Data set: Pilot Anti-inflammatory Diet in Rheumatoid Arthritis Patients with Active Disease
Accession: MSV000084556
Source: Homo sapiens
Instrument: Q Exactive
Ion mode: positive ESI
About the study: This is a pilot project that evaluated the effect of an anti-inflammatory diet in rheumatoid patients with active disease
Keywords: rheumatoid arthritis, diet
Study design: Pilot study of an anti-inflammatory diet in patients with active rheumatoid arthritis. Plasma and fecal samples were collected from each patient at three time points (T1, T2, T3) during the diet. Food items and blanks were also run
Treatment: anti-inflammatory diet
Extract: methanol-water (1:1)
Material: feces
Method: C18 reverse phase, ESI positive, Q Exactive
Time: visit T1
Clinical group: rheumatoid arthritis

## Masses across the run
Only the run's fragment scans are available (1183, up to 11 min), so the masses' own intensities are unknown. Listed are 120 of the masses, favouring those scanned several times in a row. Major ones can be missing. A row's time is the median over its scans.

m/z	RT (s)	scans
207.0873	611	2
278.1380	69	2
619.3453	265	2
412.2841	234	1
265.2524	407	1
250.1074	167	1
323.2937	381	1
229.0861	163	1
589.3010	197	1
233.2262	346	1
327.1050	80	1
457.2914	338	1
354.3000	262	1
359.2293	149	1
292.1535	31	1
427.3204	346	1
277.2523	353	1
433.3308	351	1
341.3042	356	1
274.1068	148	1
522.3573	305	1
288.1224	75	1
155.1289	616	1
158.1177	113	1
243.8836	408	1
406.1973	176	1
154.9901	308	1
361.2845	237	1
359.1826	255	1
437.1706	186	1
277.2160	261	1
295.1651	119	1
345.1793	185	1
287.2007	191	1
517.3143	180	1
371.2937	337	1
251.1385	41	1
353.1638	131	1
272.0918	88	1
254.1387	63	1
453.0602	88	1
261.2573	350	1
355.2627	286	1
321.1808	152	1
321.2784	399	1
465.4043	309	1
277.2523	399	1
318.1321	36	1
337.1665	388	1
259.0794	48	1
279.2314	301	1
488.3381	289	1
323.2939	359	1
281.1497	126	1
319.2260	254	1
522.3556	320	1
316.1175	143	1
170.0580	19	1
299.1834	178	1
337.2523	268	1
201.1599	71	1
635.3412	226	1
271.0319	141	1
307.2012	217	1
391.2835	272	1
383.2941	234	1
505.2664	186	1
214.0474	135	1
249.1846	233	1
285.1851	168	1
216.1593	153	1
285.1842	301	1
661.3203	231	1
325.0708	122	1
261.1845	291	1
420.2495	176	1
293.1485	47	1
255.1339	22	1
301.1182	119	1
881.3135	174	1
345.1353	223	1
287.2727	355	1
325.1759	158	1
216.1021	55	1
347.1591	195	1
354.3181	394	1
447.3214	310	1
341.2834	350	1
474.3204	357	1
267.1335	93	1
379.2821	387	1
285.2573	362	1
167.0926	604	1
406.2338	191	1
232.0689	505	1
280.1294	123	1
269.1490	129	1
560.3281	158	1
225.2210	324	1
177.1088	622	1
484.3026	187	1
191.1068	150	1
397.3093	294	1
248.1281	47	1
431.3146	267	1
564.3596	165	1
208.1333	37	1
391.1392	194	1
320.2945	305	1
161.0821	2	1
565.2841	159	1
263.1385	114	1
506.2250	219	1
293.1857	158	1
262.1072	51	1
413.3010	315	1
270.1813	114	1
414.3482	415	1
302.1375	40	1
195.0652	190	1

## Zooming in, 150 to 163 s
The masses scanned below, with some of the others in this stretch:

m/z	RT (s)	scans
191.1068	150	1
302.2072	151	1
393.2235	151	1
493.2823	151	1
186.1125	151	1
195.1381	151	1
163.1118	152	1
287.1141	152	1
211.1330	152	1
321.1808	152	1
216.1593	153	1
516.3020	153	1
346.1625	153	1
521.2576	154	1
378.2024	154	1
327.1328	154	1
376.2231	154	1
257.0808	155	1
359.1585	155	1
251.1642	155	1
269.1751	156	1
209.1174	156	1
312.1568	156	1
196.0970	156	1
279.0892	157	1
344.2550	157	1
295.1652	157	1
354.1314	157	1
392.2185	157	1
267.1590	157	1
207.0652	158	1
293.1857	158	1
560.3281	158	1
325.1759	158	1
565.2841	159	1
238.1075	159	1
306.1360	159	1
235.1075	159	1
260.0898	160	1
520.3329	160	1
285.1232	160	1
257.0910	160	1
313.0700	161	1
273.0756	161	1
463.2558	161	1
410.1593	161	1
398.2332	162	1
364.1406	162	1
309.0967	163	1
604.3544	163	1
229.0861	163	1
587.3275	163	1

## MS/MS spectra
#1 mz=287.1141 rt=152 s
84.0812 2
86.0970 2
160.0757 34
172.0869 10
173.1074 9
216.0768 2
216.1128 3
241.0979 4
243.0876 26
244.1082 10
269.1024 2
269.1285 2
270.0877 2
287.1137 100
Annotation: [M+H]+ of C14H14N4O3; best candidate, uncertain: 10-(2-hydroxyethyl)-7,8-dimethylbenzo[g]pteridine-2,4-dione, Cc1cc2nc3c(=O)[nH]c(=O)nc-3n(CCO)c2cc1C. (p = 0.60).
Assigned peaks:
- 287.1137 = precursor
- 270.0877 = C14H12N3O3+
- 244.1082 = C13H14N3O2+
- 243.0876 = C12H11N4O2+
- 216.1128 = C12H14N3O+
- 216.0768 = C11H10N3O2+
- 173.1074 = C11H13N2+
- 172.0869 = C10H10N3+
- 160.0757 = C10H10NO+
- 84.0812 = C5H10N+
Structure candidates for C14H14N4O3 [M+H]+, most likely first:
- 60% 10-(2-hydroxyethyl)-7,8-dimethylbenzo[g]pteridine-2,4-dione, Cc1cc2nc3c(=O)[nH]c(=O)nc-3n(CCO)c2cc1C
- 40% none of these

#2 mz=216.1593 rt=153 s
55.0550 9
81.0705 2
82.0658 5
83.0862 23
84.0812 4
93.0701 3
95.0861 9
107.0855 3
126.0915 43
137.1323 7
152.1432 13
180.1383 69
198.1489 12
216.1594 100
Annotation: Ion formula C11H22NO3+; adduct and structure open. (p = 1.00).
Assigned peaks:
- 216.1594 = precursor
- 198.1489 = C11H20NO2+
- 180.1383 = C11H18NO+
- 152.1432 = C10H18N+
- 137.1323 = C10H17+
- 126.0915 = C7H12NO+
- 95.0861 = C7H11+
- 93.0701 = C7H9+
- 84.0812 = C5H10N+
- 83.0862 = C6H11+
- 82.0658 = C5H8N+
- 55.0550 = C4H7+

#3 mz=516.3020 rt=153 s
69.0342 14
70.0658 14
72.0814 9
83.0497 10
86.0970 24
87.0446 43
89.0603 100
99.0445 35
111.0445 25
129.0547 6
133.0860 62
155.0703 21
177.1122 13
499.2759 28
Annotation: Tentative composition C22H46NO12+. (p = 0.69).
Assigned peaks:
- 499.2759 = C22H43O12+
- 177.1122 = C8H17O4+
- 155.0703 = C8H11O3+
- 133.0860 = C6H13O3+
- 129.0547 = C6H9O3+
- 111.0445 = C6H7O2+
- 99.0445 = C5H7O2+
- 89.0603 = C4H9O2+
- 87.0446 = C4H7O2+
- 83.0497 = C5H7O+
- 69.0342 = C4H5O+

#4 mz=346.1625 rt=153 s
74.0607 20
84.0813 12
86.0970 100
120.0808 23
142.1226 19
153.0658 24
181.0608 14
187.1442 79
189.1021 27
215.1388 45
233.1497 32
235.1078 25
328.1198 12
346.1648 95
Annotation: Tentative composition C17H25NNaO5+. This ion alone may not settle the call.

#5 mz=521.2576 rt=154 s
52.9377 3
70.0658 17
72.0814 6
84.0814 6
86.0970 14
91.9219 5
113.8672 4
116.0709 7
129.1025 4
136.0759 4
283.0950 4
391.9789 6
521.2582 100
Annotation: Tentative composition C23H38N4NaO8+. This ion alone may not settle the call. (p = 0.83).
Assigned peaks:
- 521.2582 = precursor
- 136.0759 = C8H10NO+
- 129.1025 = C6H13N2O+
- 116.0709 = C5H10NO2+
- 86.0970 = C5H12N+
- 84.0814 = C5H10N+
- 72.0814 = C4H10N+
- 70.0658 = C4H8N+

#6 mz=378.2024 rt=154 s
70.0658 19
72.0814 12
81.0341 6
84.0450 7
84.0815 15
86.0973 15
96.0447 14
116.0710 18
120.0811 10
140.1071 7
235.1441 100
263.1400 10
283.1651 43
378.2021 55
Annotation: Tentative composition C19H28N3O5+. (p = 0.67).
Assigned peaks:
- 378.2021 = precursor
- 283.1651 = C14H23N2O4+
- 263.1400 = C14H19N2O3+
- 235.1441 = C13H19N2O2+
- 140.1071 = C8H14NO+
- 120.0811 = C8H10N+
- 116.0710 = C5H10NO2+
- 96.0447 = C5H6NO+
- 86.0973 = C5H12N+
- 84.0815 = C5H10N+
- 84.0450 = C4H6NO+
- 81.0341 = C5H5O+
- 72.0814 = C4H10N+
- 70.0658 = C4H8N+

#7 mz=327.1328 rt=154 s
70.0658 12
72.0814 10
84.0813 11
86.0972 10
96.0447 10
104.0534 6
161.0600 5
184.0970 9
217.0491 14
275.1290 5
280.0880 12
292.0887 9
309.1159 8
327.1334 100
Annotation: Small ions: 96.0447 C5H6NO+, 86.0972 C5H12N+, 84.0813 C5H10N+, 72.0814 C4H10N+, 70.0658 C4H8N+.

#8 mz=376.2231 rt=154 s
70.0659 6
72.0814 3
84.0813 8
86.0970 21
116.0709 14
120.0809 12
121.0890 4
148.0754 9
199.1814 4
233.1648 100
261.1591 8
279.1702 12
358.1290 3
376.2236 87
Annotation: Ion C20H30N3O4+, likely [M+H]+ of C20H29N3O4; structure open. (p = 0.85).
Assigned peaks:
- 376.2236 = precursor
- 279.1702 = C15H23N2O3+
- 261.1591 = C15H21N2O2+
- 233.1648 = C14H21N2O+
- 148.0754 = C9H10NO+
- 120.0809 = C8H10N+
- 116.0709 = C5H10NO2+
- 86.0970 = C5H12N+
- 84.0813 = C5H10N+
- 70.0659 = C4H8N+
Structure candidates for C20H29N3O4 [M+H]+, most likely first:
- 5% Phe-Ile-Pro, CCC(C)C(NC(=O)C(N)Cc1ccccc1)C(=O)N1CCCC1C(=O)O
- 4% Leu-Phe-Pro, CC(C)CC(N)C(=O)NC(Cc1ccccc1)C(=O)N1CCCC1C(=O)O
- 4% Phe-Leu-Pro, CC(C)CC(NC(=O)C(N)Cc1ccccc1)C(=O)N1CCCC1C(=O)O
- 4% Ile-Phe-Pro, CCC(C)C(N)C(=O)NC(Cc1ccccc1)C(=O)N1CCCC1C(=O)O
- 83% none of these

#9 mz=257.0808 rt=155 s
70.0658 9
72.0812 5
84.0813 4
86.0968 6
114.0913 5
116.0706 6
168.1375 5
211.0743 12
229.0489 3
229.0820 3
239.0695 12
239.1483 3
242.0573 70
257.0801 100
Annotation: Small ions: 116.0706 C5H10NO2+, 114.0913 C6H12NO+, 86.0968 C5H12N+, 84.0813 C5H10N+, 72.0812 C4H10N+, 70.0658 C4H8N+.

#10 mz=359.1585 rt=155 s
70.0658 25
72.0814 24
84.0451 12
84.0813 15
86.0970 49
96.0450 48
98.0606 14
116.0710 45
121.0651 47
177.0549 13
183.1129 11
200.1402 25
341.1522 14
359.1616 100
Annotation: Small ions: 121.0651 C8H9O+, 116.0710 C5H10NO2+, 98.0606 C5H8NO+, 96.0450 C5H6NO+, 86.0970 C5H12N+, 84.0813 C5H10N+, 84.0451 C4H6NO+, 72.0814 C4H10N+, 70.0658 C4H8N+.

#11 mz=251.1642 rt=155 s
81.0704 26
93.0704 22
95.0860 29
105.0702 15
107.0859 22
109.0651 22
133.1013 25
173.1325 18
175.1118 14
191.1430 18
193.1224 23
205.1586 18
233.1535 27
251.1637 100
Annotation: Ion formula C15H23O3+; adduct and structure open. (p = 1.00).
Assigned peaks:
- 251.1637 = precursor
- 233.1535 = C15H21O2+
- 205.1586 = C14H21O+
- 193.1224 = C12H17O2+
- 191.1430 = C13H19O+
- 175.1118 = C12H15O+
- 173.1325 = C13H17+
- 133.1013 = C10H13+
- 109.0651 = C7H9O+
- 107.0859 = C8H11+
- 105.0702 = C8H9+
- 95.0860 = C7H11+
- 93.0704 = C7H9+
- 81.0704 = C6H9+

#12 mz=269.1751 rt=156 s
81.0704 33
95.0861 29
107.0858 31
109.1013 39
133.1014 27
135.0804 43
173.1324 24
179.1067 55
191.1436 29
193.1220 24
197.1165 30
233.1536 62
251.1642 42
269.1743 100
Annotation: Neutral losses: H2O to 251.1642, 2 H2O to 233.1536. Small ions: 135.0804 C9H11O+, 133.1014 C10H13+, 109.1013 C8H13+, 107.0858 C8H11+, 95.0861 C7H11+, 81.0704 C6H9+.

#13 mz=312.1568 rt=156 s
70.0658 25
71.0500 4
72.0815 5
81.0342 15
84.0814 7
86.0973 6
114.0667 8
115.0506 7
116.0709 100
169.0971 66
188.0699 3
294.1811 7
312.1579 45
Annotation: Small ions: 169.0971 C8H13N2O2+, 116.0709 C5H10NO2+, 115.0506 C4H7N2O2+, 114.0667 C4H8N3O+, 84.0814 C5H10N+, 81.0342 C5H5O+, 70.0658 C4H8N+.

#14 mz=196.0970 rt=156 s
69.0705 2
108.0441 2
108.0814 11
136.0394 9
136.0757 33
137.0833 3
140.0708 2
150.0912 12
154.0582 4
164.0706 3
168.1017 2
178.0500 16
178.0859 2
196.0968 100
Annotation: Ion formula C10H14NO3+; adduct and structure open. (p = 0.98).
Assigned peaks:
- 196.0968 = precursor
- 178.0859 = C10H12NO2+
- 168.1017 = C9H14NO2+
- 164.0706 = C9H10NO2+
- 150.0912 = C9H12NO+
- 140.0708 = C7H10NO2+
- 137.0833 = C8H11NO+•
- 136.0757 = C8H10NO+
- 136.0394 = C7H6NO2+
- 108.0814 = C7H10N+
- 108.0441 = C6H6NO+
- 69.0705 = C5H9+

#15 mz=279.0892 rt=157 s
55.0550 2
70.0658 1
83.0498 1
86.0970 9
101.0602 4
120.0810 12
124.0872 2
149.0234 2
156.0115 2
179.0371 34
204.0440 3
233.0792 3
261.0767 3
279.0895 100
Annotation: Tentative formulas, best first: C14H16ClN2O2+ 0.86; C13H16N2O3P+ 0.13. The first would be C14H15ClN2O2 as [M+H]+. Assuming C14H16ClN2O2+: fragments: 179.0371 C9H8ClN2+, 120.0810 C8H10N+, 101.0602 C5H9O2+, 86.0970 C5H12N+, 83.0498 C5H7O+, 70.0658 C4H8N+, 55.0550 C4H7+.

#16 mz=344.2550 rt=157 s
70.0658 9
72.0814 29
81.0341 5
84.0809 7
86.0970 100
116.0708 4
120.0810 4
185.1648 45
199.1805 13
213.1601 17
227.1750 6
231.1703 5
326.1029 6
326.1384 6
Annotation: [M+H]+ of C17H33N3O4; a weak lead is Val-Leu-Ile, CCC(C)C(NC(=O)C(CC(C)C)NC(=O)C(N)C(C)C)C(=O)O or something close to it. (p = 0.50). Class: Polypeptides.
Assigned peaks:
- 231.1703 = C11H23N2O3+
- 227.1750 = C12H23N2O2+
- 213.1601 = C11H21N2O2+
- 199.1805 = C11H23N2O+
- 185.1648 = C10H21N2O+
- 120.0810 = C8H10N+
- 116.0708 = C5H10NO2+
- 86.0970 = C5H12N+
- 84.0809 = C5H10N+
- 81.0341 = C5H5O+
- 72.0814 = C4H10N+
- 70.0658 = C4H8N+

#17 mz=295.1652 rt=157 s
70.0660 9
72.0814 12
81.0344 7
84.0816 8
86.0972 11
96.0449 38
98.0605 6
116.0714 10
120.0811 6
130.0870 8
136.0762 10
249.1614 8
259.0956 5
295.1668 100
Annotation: Ion formula C15H23N2O4+; adduct and structure open. (p = 0.99). Class: Carboxylic acids and derivatives.
Assigned peaks:
- 295.1668 = precursor
- 136.0762 = C8H10NO+
- 130.0870 = C6H12NO2+
- 120.0811 = C8H10N+
- 116.0714 = C5H10NO2+
- 98.0605 = C5H8NO+
- 96.0449 = C5H6NO+
- 86.0972 = C5H12N+
- 84.0816 = C5H10N+
- 81.0344 = C5H5O+
- 72.0814 = C4H10N+
- 70.0660 = C4H8N+

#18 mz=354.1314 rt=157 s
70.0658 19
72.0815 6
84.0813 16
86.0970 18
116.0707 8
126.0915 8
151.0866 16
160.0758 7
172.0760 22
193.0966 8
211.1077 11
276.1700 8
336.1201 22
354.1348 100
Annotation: Tentative composition C14H29NO3PS2+.

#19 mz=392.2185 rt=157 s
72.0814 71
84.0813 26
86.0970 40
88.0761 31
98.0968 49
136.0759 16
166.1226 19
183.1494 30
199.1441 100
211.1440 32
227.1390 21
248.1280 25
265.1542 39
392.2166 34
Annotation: Tentative composition C20H30N3O5+. This scan alone may not settle the call. (p = 0.72).
Assigned peaks:
- 392.2166 = precursor
- 265.1542 = C14H21N2O3+
- 248.1280 = C14H18NO3+
- 227.1390 = C11H19N2O3+
- 211.1440 = C11H19N2O2+
- 199.1441 = C10H19N2O2+
- 183.1494 = C10H19N2O+
- 166.1226 = C10H16NO+
- 136.0759 = C8H10NO+
- 98.0968 = C6H12N+
- 88.0761 = C4H10NO+
- 86.0970 = C5H12N+
- 84.0813 = C5H10N+
- 72.0814 = C4H10N+

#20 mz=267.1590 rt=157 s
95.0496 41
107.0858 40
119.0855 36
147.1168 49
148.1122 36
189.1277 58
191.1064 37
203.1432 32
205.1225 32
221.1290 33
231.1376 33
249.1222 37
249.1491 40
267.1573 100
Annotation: Neutral losses: H2O to 249.1491, 2 H2O to 231.1376, CH2O2 + H2O to 203.1432. Small ions: 148.1122 C10H14N+, 147.1168 C11H15+, 119.0855 C9H11+, 107.0858 C8H11+, 95.0496 C6H7O+.

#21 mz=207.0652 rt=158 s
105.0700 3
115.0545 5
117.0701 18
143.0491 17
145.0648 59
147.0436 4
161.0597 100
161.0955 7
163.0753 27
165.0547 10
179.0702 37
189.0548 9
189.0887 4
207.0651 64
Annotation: Ion formula C11H11O4+; adduct and structure open. (p = 0.98).
Assigned peaks:
- 207.0651 = precursor
- 189.0548 = C11H9O3+
- 179.0702 = C10H11O3+
- 165.0547 = C9H9O3+
- 163.0753 = C10H11O2+
- 161.0597 = C10H9O2+
- 145.0648 = C10H9O+
- 143.0491 = C10H7O+
- 117.0701 = C9H9+
- 115.0545 = C9H7+

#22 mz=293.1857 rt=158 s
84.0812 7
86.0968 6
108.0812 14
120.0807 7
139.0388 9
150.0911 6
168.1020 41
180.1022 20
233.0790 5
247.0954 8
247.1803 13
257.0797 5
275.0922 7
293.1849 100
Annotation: Ion formula C16H25N2O3+; adduct and structure open. (p = 0.99).
Assigned peaks:
- 293.1849 = precursor
- 247.1803 = C15H23N2O+
- 180.1022 = C10H14NO2+
- 168.1020 = C9H14NO2+
- 150.0911 = C9H12NO+
- 139.0388 = C7H7O3+
- 120.0807 = C8H10N+
- 108.0812 = C7H10N+
- 86.0968 = C5H12N+
- 84.0812 = C5H10N+

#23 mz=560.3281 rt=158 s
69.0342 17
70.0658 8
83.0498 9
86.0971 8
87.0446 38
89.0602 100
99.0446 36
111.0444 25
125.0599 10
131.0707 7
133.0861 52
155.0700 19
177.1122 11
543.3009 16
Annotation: Ion C24H50NO13+, likely [M+NH4]+ of C24H46O13; structure open. (p = 0.98).
Assigned peaks:
- 543.3009 = C24H47O13+
- 177.1122 = C8H17O4+
- 155.0700 = C8H11O3+
- 133.0861 = C6H13O3+
- 131.0707 = C6H11O3+
- 125.0599 = C7H9O2+
- 111.0444 = C6H7O2+
- 99.0446 = C5H7O2+
- 89.0602 = C4H9O2+
- 87.0446 = C4H7O2+
- 83.0498 = C5H7O+
- 69.0342 = C4H5O+

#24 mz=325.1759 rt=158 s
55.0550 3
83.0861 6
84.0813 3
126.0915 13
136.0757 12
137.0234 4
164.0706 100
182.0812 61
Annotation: Tentative composition C16H25N2O5+. This spectrum alone may not be enough to confirm it. (p = 0.55).
Assigned peaks:
- 182.0812 = C9H12NO3+
- 164.0706 = C9H10NO2+
- 137.0234 = C7H5O3+
- 136.0757 = C8H10NO+
- 126.0915 = C7H12NO+
- 83.0861 = C6H11+

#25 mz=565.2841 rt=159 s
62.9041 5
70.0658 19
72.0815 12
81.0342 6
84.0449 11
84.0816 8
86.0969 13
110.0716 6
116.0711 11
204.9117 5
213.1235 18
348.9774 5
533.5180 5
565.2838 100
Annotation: Appears at about the same time as scan 23, and together they fit one molecule, C24H46O13, as [M+NH4]+ there and [M+Na]+ here. Without that clue: Small ions: 116.0711 C5H10NO2+, 110.0716 C5H8N3+, 86.0969 C5H12N+, 84.0449 C4H6NO+, 81.0342 C5H5O+, 70.0658 C4H8N+.

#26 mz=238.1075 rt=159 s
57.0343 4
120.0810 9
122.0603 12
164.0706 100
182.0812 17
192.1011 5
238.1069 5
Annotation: Ion C12H16NO4+, likely [M+H]+ of C12H15NO4; structure open. (p = 0.94).
Assigned peaks:
- 238.1069 = precursor
- 182.0812 = C9H12NO3+
- 164.0706 = C9H10NO2+
- 122.0603 = C7H8NO+
- 120.0810 = C8H10N+
- 57.0343 = C3H5O+
Structure candidates for C12H15NO4 [M+H]+, most likely first:
- 11% CCC(=O)Nc1cc(CCC(=O)O)ccc1O (in silico)
- 89% none of these

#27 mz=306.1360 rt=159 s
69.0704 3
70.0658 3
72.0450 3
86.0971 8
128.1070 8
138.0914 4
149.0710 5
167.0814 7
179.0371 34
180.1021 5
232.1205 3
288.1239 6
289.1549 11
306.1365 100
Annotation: Ion C16H21ClN3O+, likely [M+H]+ of C16H20ClN3O; structure open. (p = 0.96). Class: Quinolines and derivatives.
Assigned peaks:
- 306.1365 = precursor
- 179.0371 = C9H8ClN2+
- 149.0710 = C8H9N2O+
- 138.0914 = C8H12NO+
- 128.1070 = C7H14NO+
- 86.0971 = C5H12N+
- 72.0450 = C3H6NO+
- 70.0658 = C4H8N+
- 69.0704 = C5H9+
Structure candidates for C16H20ClN3O [M+H]+, most likely first:
- 24% CC(=O)NCCCC(C)Nc1ccnc2cc(Cl)ccc12
- 3% CC(=O)NCCCCCNc1ccnc2cc(Cl)ccc12 (in silico)
- 73% none of these

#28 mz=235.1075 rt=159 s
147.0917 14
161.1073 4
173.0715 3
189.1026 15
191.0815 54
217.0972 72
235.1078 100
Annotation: [M+H]+ of C12H14N2O3; best candidate, uncertain: 4-(2-hydroxyethyl)-6,7-dimethyl-1H-quinoxaline-2,3-dione, Cc1cc2[nH]c(=O)c(=O)n(CCO)c2cc1C. (p = 0.58).
Assigned peaks:
- 235.1078 = precursor
- 217.0972 = C12H13N2O2+
- 191.0815 = C10H11N2O2+
- 189.1026 = C11H13N2O+
- 173.0715 = C10H9N2O+
- 161.1073 = C10H13N2+
- 147.0917 = C9H11N2+
Structure candidates for C12H14N2O3 [M+H]+, most likely first:
- 58% 4-(2-hydroxyethyl)-6,7-dimethyl-1H-quinoxaline-2,3-dione, Cc1cc2[nH]c(=O)c(=O)n(CCO)c2cc1C
- 42% none of these

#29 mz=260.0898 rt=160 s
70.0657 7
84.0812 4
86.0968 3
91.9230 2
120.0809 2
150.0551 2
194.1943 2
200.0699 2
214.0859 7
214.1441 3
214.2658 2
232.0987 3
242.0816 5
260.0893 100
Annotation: Elutes with scan 26, and the two masses fit one molecule, C12H15NO4, as [M+H]+ there and [M+Na]+ here. The ion is then C12H15NNaO4+.

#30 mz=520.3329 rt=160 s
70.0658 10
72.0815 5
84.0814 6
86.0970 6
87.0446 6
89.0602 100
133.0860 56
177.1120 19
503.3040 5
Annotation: Ion formula C22H50NO12+; adduct and structure open. (p = 0.98). Class: Organooxygen compounds.
Assigned peaks:
- 177.1120 = C8H17O4+
- 133.0860 = C6H13O3+
- 89.0602 = C4H9O2+
- 87.0446 = C4H7O2+

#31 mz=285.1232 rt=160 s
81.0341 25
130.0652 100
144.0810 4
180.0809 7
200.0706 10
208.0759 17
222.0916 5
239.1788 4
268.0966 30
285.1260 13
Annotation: Level 3: C16H16N2O3 | [M+H]+ | O=C(O)C(Cc1c[nH]c2ccccc12)NCc1ccco1 or isomer.
Assigned peaks:
- 285.1260 = precursor
- 268.0966 = C16H14NO3+
- 222.0916 = C15H12NO+
- 208.0759 = C14H10NO+
- 200.0706 = C12H10NO2+
- 180.0809 = C13H10N+
- 144.0810 = C10H10N+
- 130.0652 = C9H8N+
- 81.0341 = C5H5O+

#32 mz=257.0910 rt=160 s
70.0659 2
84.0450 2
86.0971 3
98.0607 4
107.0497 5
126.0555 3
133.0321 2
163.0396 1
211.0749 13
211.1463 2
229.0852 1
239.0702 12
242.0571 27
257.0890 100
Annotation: Small ions: 126.0555 C6H8NO2+, 107.0497 C7H7O+, 98.0607 C5H8NO+, 86.0971 C5H12N+, 84.0450 C4H6NO+.

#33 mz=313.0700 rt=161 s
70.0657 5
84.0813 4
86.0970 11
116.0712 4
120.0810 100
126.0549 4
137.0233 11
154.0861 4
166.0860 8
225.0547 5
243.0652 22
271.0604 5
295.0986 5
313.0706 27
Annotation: Tentative formulas, best first: C9H17N2O8S+ 0.48. Small ions: 120.0810 C8H10N+, 86.0970 C5H12N+.

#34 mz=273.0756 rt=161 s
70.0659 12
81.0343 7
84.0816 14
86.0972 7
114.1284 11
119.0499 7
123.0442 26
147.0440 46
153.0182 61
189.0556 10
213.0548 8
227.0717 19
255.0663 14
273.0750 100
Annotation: Neutral losses: H2O to 255.0663, CH2O2 to 227.0717, C2H4O2 to 213.0548. Small ions: 123.0442 C7H7O2+, 86.0972 C5H12N+.

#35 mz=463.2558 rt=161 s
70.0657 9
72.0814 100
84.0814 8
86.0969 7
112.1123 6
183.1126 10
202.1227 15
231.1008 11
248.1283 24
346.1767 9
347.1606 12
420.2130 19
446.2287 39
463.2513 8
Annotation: Ion C23H35N4O6+, likely [M+H]+ of C23H34N4O6; structure open. (p = 0.87).
Assigned peaks:
- 463.2513 = precursor
- 446.2287 = C23H32N3O6+
- 420.2130 = C21H30N3O6+
- 347.1606 = C18H23N2O5+
- 346.1767 = C18H24N3O4+
- 248.1283 = C14H18NO3+
- 231.1008 = C12H13N3O2+•
- 202.1227 = C13H16NO+
- 183.1126 = C9H15N2O2+
- 112.1123 = C7H14N+
- 86.0969 = C5H12N+
- 84.0814 = C5H10N+
- 72.0814 = C4H10N+
- 70.0657 = C4H8N+

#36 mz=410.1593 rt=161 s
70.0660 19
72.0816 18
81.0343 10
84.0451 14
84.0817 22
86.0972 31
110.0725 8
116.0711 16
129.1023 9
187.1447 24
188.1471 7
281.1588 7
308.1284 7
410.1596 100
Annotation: Small ions: 129.1023 C6H13N2O+, 116.0711 C5H10NO2+, 86.0972 C5H12N+, 84.0451 C4H6NO+.

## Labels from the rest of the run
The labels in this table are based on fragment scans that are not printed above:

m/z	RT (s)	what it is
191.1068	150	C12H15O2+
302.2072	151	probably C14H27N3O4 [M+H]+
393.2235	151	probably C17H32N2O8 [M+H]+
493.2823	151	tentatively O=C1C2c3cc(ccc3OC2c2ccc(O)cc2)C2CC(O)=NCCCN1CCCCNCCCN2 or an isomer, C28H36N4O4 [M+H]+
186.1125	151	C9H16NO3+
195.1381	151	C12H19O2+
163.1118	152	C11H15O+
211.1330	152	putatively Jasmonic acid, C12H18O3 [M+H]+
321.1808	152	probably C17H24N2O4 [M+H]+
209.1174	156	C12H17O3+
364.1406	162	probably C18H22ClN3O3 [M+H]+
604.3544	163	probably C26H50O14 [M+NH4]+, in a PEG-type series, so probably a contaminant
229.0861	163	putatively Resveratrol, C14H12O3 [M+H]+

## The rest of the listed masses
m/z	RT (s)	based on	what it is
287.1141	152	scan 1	tentatively 10-(2-hydroxyethyl)-7,8-dimethylbenzo[g]pteridine-2,4-dione, C14H14N4O3 [M+H]+
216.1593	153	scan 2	C11H22NO3+
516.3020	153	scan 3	tentatively C22H46NO12+, in a PEG-type series, so probably a contaminant
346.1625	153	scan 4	tentatively C17H25NNaO5+
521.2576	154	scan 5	tentatively C23H38N4NaO8+
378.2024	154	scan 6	tentatively C19H28N3O5+
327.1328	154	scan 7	unknown
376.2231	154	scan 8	probably C20H29N3O4 [M+H]+
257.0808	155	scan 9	unknown
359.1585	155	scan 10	unknown
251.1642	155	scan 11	C15H23O3+
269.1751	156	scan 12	unknown
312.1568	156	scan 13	unknown
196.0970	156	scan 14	C10H14NO3+
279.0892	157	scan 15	unknown
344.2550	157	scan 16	tentatively Val-Leu-Ile or an isomer, C17H33N3O4 [M+H]+
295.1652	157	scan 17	C15H23N2O4+
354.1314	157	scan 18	tentatively C14H29NO3PS2+
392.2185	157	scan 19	tentatively C20H30N3O5+
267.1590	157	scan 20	unknown
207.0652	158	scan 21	C11H11O4+
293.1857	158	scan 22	C16H25N2O3+
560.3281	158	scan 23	probably C24H46O13 [M+NH4]+, in a PEG-type series, so probably a contaminant
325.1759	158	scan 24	tentatively C16H25N2O5+
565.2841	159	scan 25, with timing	probably [M+Na]+ of the molecule that gives 560.3281 (C24H46O13), in a PEG-type series, so probably a contaminant
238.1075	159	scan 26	probably C12H15NO4 [M+H]+
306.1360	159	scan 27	probably C16H20ClN3O [M+H]+
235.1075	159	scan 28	tentatively 4-(2-hydroxyethyl)-6,7-dimethyl-1H-quinoxaline-2,3-dione, C12H14N2O3 [M+H]+
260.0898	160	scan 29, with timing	probably [M+Na]+ of the molecule that gives 238.1075 (C12H15NO4)
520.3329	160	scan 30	C22H50NO12+, in a PEG-type series, so probably a contaminant
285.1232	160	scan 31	tentatively O=C(O)C(Cc1c[nH]c2ccccc12)NCc1ccco1 or an isomer, C16H16N2O3 [M+H]+
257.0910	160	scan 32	unknown
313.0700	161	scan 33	unknown
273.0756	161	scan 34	unknown
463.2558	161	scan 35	probably C23H34N4O6 [M+H]+
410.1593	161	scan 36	unknown
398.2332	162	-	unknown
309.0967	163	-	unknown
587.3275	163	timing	probably [M+H]+ of the molecule that gives 604.3544 (C26H50O14), in a PEG-type series, so probably a contaminant

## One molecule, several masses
- At 158 s, 2 masses probably come from one molecule, C24H46O13, in a PEG-type series, so probably a contaminant: 560.3281 [M+NH4]+ and 565.2841 [M+Na]+.
- At 159 s, 2 masses probably come from one molecule, C12H15NO4: 238.1075 [M+H]+ and 260.0898 [M+Na]+.
- At 163 s, 2 masses probably come from one molecule, C26H50O14, in a PEG-type series, so probably a contaminant: 604.3544 [M+NH4]+ and 587.3275 [M+H]+.